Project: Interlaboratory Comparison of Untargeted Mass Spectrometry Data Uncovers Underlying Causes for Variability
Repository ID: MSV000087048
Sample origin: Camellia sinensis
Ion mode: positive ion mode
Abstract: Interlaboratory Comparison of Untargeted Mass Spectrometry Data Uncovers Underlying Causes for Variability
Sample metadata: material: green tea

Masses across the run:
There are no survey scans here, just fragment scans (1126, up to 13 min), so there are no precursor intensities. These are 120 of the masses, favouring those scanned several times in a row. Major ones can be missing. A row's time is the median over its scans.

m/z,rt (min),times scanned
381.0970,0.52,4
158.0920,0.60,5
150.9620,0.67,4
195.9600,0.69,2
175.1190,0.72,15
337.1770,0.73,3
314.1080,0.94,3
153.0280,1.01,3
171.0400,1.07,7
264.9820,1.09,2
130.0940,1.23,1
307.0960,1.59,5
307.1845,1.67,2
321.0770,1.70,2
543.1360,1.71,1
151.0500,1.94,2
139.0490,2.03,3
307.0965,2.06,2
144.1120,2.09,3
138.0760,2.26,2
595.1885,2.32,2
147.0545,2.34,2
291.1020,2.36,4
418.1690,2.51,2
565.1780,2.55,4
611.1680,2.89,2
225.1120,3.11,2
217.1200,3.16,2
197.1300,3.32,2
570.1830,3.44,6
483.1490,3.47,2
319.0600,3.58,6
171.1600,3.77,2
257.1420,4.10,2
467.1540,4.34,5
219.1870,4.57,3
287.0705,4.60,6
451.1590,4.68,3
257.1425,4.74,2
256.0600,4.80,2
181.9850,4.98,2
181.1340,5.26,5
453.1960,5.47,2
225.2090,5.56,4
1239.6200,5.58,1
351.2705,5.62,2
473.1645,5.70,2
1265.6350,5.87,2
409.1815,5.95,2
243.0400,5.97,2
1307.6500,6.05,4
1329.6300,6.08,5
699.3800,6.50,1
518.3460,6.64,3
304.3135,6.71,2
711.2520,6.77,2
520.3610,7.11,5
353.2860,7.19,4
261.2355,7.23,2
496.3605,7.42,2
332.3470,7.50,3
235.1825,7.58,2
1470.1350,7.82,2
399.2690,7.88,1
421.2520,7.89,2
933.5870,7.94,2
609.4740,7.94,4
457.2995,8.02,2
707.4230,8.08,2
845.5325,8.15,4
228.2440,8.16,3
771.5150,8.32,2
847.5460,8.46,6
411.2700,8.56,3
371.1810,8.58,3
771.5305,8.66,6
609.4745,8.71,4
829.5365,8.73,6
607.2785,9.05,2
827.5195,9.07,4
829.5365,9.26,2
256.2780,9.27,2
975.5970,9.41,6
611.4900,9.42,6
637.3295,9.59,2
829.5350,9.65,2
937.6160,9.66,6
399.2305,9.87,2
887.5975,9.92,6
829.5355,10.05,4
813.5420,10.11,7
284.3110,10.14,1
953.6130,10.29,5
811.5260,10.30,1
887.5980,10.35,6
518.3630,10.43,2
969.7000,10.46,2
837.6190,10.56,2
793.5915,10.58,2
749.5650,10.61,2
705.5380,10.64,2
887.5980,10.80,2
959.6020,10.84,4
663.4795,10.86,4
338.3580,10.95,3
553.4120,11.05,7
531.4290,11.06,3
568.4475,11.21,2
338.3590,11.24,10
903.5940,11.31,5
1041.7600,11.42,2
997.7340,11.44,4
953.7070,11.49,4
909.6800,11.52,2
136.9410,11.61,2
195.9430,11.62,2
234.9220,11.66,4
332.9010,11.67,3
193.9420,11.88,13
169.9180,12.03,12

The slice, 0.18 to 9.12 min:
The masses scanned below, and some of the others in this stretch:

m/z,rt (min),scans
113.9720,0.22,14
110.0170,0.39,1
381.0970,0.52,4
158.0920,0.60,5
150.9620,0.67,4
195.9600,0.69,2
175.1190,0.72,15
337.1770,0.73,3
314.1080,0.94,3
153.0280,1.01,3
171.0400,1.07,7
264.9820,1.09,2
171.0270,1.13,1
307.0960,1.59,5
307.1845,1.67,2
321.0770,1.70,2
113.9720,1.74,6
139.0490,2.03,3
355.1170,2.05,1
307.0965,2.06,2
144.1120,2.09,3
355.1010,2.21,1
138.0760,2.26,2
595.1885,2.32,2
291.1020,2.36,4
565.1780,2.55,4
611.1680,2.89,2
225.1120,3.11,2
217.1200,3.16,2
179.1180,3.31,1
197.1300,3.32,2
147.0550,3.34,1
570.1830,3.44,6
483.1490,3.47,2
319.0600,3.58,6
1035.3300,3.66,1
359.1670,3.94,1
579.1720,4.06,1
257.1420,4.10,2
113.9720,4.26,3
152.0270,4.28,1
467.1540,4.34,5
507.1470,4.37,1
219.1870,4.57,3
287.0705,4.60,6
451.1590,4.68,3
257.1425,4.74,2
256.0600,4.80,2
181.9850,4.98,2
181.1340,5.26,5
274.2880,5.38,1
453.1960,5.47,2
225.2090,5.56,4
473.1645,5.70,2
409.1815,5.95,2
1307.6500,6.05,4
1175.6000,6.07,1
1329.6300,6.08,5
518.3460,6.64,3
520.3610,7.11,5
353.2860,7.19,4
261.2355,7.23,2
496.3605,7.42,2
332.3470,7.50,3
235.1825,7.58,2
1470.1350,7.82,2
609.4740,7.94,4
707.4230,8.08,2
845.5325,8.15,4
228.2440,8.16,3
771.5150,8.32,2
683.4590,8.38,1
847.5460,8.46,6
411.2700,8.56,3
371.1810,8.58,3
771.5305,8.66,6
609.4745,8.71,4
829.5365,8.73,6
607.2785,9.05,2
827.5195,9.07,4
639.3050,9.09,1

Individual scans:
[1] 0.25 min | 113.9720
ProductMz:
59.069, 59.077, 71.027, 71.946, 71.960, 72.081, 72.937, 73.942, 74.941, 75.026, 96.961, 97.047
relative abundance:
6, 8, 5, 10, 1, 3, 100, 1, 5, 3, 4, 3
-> Likely inorganic or metal-containing ion. Estimated probability 0.80.

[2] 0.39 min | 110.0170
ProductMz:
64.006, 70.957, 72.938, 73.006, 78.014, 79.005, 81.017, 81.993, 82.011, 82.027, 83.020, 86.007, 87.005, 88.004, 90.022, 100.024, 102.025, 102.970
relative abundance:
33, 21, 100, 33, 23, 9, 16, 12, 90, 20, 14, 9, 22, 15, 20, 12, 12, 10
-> Likely inorganic or metal-containing ion. This scan alone may not settle the call. Estimated probability 0.78.

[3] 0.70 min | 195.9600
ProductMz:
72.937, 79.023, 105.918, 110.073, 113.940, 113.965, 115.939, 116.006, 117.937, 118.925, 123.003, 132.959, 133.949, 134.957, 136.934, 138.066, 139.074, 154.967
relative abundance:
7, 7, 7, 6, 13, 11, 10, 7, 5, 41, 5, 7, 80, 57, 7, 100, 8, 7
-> Likely inorganic or metal-containing ion. Estimated probability 0.80.

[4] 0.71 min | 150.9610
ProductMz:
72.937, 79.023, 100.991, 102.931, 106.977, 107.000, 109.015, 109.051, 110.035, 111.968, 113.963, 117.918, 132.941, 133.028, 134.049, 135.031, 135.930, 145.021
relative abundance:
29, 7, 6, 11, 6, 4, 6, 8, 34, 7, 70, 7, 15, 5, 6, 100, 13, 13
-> Likely inorganic or metal-containing ion. This scan alone may not settle the call. Estimated probability 0.71.

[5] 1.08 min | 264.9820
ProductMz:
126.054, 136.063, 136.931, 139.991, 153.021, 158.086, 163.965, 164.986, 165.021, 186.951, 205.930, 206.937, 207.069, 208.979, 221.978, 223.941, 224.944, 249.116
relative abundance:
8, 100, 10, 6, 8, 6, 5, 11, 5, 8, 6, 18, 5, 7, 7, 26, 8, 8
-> Likely inorganic or metal-containing ion. Estimated probability 0.65.

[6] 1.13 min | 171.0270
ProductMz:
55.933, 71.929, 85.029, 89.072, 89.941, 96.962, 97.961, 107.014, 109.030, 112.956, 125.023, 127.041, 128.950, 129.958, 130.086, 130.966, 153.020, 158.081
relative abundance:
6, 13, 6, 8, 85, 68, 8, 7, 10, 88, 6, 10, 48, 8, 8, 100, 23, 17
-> Likely inorganic or metal-containing ion. Estimated probability 0.80.

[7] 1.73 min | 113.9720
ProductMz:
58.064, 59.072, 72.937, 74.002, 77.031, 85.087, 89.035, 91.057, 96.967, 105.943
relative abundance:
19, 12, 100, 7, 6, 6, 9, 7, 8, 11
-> Likely inorganic or metal-containing ion. Estimated probability 0.80.

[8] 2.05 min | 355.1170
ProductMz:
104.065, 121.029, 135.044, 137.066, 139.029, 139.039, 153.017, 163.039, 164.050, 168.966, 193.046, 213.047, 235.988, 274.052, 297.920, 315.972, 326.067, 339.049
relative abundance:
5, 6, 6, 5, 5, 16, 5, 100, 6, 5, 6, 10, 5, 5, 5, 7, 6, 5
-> Best ion formula, uncertain: C20H19O6+. Estimated probability 0.86.
Annotated peaks: 163.039: C9H7O3+; 153.017: C7H5O4+; 139.039: C7H7O3+; 135.044: C8H7O2+; 121.029: C7H5O2+

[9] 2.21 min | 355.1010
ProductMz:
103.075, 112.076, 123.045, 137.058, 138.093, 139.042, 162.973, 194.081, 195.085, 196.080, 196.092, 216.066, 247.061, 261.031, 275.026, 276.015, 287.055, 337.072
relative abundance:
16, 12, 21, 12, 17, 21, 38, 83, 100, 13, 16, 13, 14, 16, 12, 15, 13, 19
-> Best ion formula, uncertain: C16H19O9+. This scan alone may not settle the call. Some main peaks are unassigned, so the spectrum may be mixed.

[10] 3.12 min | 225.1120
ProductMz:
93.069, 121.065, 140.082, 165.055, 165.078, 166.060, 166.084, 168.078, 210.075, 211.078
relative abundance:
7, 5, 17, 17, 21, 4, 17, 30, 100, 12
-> Best ion formula, uncertain: C12H17O4+. This scan alone may not settle the call.

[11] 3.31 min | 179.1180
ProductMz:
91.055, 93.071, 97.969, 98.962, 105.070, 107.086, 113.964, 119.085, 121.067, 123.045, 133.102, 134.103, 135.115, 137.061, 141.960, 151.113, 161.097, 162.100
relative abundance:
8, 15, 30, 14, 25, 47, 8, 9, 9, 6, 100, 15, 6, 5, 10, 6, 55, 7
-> The ion is C10H15N2O+.

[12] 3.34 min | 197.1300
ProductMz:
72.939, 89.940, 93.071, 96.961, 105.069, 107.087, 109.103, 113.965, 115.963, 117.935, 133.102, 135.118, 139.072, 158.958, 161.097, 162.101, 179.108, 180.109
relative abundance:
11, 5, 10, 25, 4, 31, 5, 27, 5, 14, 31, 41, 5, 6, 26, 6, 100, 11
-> Best ion formula, uncertain: C10H17N2O2+. Some main peaks are unassigned, so the spectrum may be mixed.

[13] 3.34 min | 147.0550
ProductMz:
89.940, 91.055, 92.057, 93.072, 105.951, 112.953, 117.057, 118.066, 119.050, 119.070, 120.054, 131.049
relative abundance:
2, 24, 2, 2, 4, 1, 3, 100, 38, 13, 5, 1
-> The ion is C8H7N2O+. This scan alone may not settle the call.

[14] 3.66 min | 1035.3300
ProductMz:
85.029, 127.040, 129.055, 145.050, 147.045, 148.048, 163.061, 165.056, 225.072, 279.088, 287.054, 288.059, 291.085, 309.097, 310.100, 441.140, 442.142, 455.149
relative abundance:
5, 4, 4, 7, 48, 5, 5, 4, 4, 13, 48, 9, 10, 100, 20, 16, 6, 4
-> Best ion formula, uncertain: C48H59O25+. Estimated probability 0.65.
Annotated peaks: 441.140: C20H25O11+; 309.097: C15H17O7+; 291.085: C15H15O6+; 287.054: C15H11O6+; 279.088: C14H15O6+; 165.056: C9H9O3+; 163.061: C6H11O5+; 147.045: C9H7O2+; 145.050: C6H9O4+; 129.055: C6H9O3+; 85.029: C4H5O2+

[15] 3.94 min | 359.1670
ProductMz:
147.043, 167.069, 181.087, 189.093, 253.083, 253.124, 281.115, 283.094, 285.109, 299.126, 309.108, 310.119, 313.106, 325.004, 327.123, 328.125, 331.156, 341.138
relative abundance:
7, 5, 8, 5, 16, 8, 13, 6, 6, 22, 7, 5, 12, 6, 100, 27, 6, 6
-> Likely metal adduct ion. Estimated probability 0.54.

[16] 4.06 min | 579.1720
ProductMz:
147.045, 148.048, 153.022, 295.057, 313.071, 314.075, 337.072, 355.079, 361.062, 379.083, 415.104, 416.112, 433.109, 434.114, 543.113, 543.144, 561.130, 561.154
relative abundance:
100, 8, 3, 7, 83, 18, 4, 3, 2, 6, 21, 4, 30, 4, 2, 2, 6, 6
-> Tentatively Vitexin-2''-O-rhamnoside, CC1OC(OC2C(c3c(O)cc(O)c4c(=O)cc(-c5ccc(O)cc5)oc34)OC(CO)C(O)C2O)C(O)C(O)C1O or a related isomer (C27H30O14, [M+H]+). Estimated probability 0.59.
Annotated peaks: 337.072: C19H13O6+; 313.071: C17H13O6+; 147.045: C9H7O2+
Chance of each structure for C27H30O14 [M+H]+: Vitexin-2''-O-rhamnoside, CC1OC(OC2C(c3c(O)cc(O)c4c(=O)cc(-c5ccc(O)cc5)oc34)OC(CO)C(O)C2O)C(O)C(O)C1O (23%); not listed (77%)

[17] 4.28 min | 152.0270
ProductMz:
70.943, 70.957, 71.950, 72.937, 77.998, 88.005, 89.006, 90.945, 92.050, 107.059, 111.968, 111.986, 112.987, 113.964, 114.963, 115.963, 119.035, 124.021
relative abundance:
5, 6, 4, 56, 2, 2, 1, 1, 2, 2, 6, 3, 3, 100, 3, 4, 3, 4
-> Likely inorganic or metal-containing ion. Estimated probability 0.80.

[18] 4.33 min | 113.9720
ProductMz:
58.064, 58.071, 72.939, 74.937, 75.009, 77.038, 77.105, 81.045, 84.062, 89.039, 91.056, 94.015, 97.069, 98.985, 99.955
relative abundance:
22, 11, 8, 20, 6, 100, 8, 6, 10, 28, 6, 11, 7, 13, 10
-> Likely inorganic or metal-containing ion. This scan alone may not settle the call. Estimated probability 0.78.

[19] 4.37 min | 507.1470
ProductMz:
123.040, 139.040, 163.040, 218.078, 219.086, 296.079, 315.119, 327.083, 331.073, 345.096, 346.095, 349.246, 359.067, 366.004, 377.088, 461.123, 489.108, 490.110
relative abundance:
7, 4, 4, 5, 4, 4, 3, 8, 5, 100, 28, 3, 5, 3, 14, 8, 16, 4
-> Best ion formula, uncertain: C22H28NaO12+. Estimated probability 0.57.
Annotated peaks: 327.083: C16H16NaO6+; 163.040: C9H7O3+; 139.040: C7H7O3+

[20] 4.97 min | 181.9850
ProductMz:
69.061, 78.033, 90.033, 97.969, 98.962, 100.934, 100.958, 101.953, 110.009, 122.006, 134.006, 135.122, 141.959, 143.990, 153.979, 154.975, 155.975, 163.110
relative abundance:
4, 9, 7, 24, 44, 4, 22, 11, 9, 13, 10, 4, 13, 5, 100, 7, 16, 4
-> Likely inorganic or metal-containing ion. Estimated probability 0.80.

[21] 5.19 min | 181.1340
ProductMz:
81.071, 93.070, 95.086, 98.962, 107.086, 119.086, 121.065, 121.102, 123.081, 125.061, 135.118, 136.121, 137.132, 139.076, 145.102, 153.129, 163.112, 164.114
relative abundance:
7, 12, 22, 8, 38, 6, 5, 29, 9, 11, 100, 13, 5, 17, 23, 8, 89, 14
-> Best ion formula, uncertain: C10H17N2O+. This ion alone may not settle the call.

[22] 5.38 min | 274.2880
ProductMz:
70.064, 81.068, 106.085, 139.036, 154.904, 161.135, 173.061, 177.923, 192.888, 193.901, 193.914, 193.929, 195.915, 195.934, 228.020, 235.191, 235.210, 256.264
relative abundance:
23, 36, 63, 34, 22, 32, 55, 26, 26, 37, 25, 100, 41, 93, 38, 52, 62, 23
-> Likely inorganic or metal-containing ion. This scan alone may not settle the call. Estimated probability 0.72.

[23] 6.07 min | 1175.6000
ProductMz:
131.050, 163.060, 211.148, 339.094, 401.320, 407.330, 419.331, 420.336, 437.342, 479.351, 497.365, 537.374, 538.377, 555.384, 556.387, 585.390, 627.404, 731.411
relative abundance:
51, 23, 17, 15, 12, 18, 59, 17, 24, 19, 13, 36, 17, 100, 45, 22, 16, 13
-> C61H91O22+; most likely C61H90O22 as [M+H]+. No structure assigned.

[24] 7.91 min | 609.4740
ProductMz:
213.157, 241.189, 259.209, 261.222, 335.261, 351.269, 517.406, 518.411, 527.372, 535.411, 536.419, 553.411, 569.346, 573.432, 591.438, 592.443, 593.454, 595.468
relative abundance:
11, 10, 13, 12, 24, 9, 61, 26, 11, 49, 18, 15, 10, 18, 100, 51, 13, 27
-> Likely siloxane background ion. This scan alone may not settle the call. Estimated probability 0.93.

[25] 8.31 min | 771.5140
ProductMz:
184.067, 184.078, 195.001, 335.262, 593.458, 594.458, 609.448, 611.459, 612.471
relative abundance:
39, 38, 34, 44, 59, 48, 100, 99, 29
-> Best ion formula, uncertain: C40H77NaO10P+. This scan alone may not settle the call. Estimated probability 0.70.

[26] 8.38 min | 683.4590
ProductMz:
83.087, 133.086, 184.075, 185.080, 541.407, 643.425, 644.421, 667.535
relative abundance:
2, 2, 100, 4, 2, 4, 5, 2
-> Likely siloxane background ion. This scan alone may not settle the call. Estimated probability 0.93.

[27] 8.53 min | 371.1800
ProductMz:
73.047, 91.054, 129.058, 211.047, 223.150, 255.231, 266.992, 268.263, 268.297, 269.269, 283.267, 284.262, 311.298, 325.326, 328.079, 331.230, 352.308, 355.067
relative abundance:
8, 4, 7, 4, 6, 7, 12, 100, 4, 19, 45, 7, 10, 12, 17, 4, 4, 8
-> Likely siloxane background ion. This scan alone may not settle the call. Estimated probability 0.93.

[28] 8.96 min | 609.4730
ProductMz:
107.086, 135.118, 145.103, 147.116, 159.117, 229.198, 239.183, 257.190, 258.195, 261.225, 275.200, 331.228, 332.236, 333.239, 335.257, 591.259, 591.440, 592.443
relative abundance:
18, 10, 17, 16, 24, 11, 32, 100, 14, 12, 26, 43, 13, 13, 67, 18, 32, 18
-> Likely siloxane background ion. This scan alone may not settle the call. Estimated probability 0.93.

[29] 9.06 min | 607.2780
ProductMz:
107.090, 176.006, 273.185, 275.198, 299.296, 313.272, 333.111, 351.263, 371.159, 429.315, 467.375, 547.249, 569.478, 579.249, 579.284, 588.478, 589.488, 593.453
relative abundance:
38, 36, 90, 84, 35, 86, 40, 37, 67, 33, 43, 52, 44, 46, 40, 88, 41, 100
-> Likely siloxane background ion. This scan alone may not settle the call. Estimated probability 0.93.

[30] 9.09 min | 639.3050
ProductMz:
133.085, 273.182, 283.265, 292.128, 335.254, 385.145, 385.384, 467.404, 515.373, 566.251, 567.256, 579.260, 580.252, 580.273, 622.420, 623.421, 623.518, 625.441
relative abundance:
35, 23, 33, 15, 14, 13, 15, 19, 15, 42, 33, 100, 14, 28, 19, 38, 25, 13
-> Tentatively COc1ccc2cc1Oc1ccc(cc1)CC1c3cc(c(OC)cc3CC[N+]1(C)[O-])Oc1c(OC)c(OC)cc3c1C(C2)N(C)CC3 (C38H42N2O7, [M+H]+). Estimated probability 0.51.
Annotated peaks: 580.273: C36H38NO6+; 566.251: C35H36NO6+; 385.145: C25H21O4+; 273.182: C13H25N2O4+
Chance of each structure for C38H42N2O7 [M+H]+: COc1ccc2cc1Oc1ccc(cc1)CC1c3cc(c(OC)cc3CC[N+]1(C)[O-])Oc1c(OC)c(OC)cc3c1C(C2)N(C)CC3 (51%); not listed (49%)

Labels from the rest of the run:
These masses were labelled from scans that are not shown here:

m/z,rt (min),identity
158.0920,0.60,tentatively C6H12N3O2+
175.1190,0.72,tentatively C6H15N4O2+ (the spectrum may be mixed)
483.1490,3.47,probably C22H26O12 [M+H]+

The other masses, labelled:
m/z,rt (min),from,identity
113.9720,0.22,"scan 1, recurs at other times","probably an inorganic or metal-containing ion (perhaps background, or a peak's tail)"
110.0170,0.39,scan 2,probably an inorganic or metal-containing ion
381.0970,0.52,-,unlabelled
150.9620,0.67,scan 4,probably an inorganic or metal-containing ion
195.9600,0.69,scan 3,probably an inorganic or metal-containing ion
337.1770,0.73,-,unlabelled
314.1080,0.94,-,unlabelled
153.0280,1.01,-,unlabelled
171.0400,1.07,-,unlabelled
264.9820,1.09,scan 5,probably an inorganic or metal-containing ion
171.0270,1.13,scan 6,probably an inorganic or metal-containing ion
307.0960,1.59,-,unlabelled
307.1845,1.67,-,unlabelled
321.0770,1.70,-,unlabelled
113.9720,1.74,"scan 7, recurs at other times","probably an inorganic or metal-containing ion (perhaps background, or a peak's tail)"
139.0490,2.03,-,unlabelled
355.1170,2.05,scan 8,tentatively C20H19O6+
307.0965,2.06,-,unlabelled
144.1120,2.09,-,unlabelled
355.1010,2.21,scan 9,tentatively C16H19O9+ (the spectrum may be mixed)
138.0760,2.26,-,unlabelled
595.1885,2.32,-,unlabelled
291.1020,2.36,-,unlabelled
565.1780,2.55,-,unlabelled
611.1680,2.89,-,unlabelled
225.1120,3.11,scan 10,tentatively C12H17O4+
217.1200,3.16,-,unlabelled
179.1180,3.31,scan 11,probably C10H15N2O+
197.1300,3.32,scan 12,tentatively C10H17N2O2+ (the spectrum may be mixed)
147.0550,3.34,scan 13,probably C8H7N2O+
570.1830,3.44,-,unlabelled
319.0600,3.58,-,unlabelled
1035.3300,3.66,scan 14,tentatively C48H59O25+
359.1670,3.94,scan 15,probably a metal adduct ion
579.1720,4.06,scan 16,"tentatively Vitexin-2''-O-rhamnoside or an isomer, C27H30O14 [M+H]+"
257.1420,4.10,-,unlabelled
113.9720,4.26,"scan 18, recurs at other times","probably an inorganic or metal-containing ion (perhaps background, or a peak's tail)"
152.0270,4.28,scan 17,probably an inorganic or metal-containing ion
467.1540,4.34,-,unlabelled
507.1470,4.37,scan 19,tentatively C22H28NaO12+
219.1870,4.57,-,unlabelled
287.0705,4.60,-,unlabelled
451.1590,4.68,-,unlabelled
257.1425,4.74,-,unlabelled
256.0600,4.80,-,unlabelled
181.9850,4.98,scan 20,probably an inorganic or metal-containing ion
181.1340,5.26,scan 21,tentatively C10H17N2O+
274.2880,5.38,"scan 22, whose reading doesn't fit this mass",unlabelled
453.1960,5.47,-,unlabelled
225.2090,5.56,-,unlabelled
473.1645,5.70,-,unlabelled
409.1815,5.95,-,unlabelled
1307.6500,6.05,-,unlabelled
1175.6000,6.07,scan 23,probably C61H90O22 [M+H]+
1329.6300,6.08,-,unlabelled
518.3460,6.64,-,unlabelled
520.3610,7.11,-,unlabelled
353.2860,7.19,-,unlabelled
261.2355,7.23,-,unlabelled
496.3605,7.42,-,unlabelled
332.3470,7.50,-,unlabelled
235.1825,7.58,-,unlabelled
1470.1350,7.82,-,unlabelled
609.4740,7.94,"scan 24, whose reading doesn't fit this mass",unlabelled
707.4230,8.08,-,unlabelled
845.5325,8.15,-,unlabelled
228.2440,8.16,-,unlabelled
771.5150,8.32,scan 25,tentatively C40H77NaO10P+
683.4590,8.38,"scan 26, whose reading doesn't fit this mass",unlabelled
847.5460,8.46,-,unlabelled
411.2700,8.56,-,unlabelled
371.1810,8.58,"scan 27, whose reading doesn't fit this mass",unlabelled
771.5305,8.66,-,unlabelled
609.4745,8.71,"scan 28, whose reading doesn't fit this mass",unlabelled
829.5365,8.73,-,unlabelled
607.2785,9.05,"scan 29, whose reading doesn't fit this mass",unlabelled
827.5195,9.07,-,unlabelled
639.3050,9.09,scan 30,"tentatively COc1ccc2cc1Oc1ccc(cc1)CC1c3cc(c(OC)cc3CC[N+]1(C)[O-])Oc1c(OC)c(OC)cc3c1C(C2)N(C)CC3, C38H42N2O7 [M+H]+"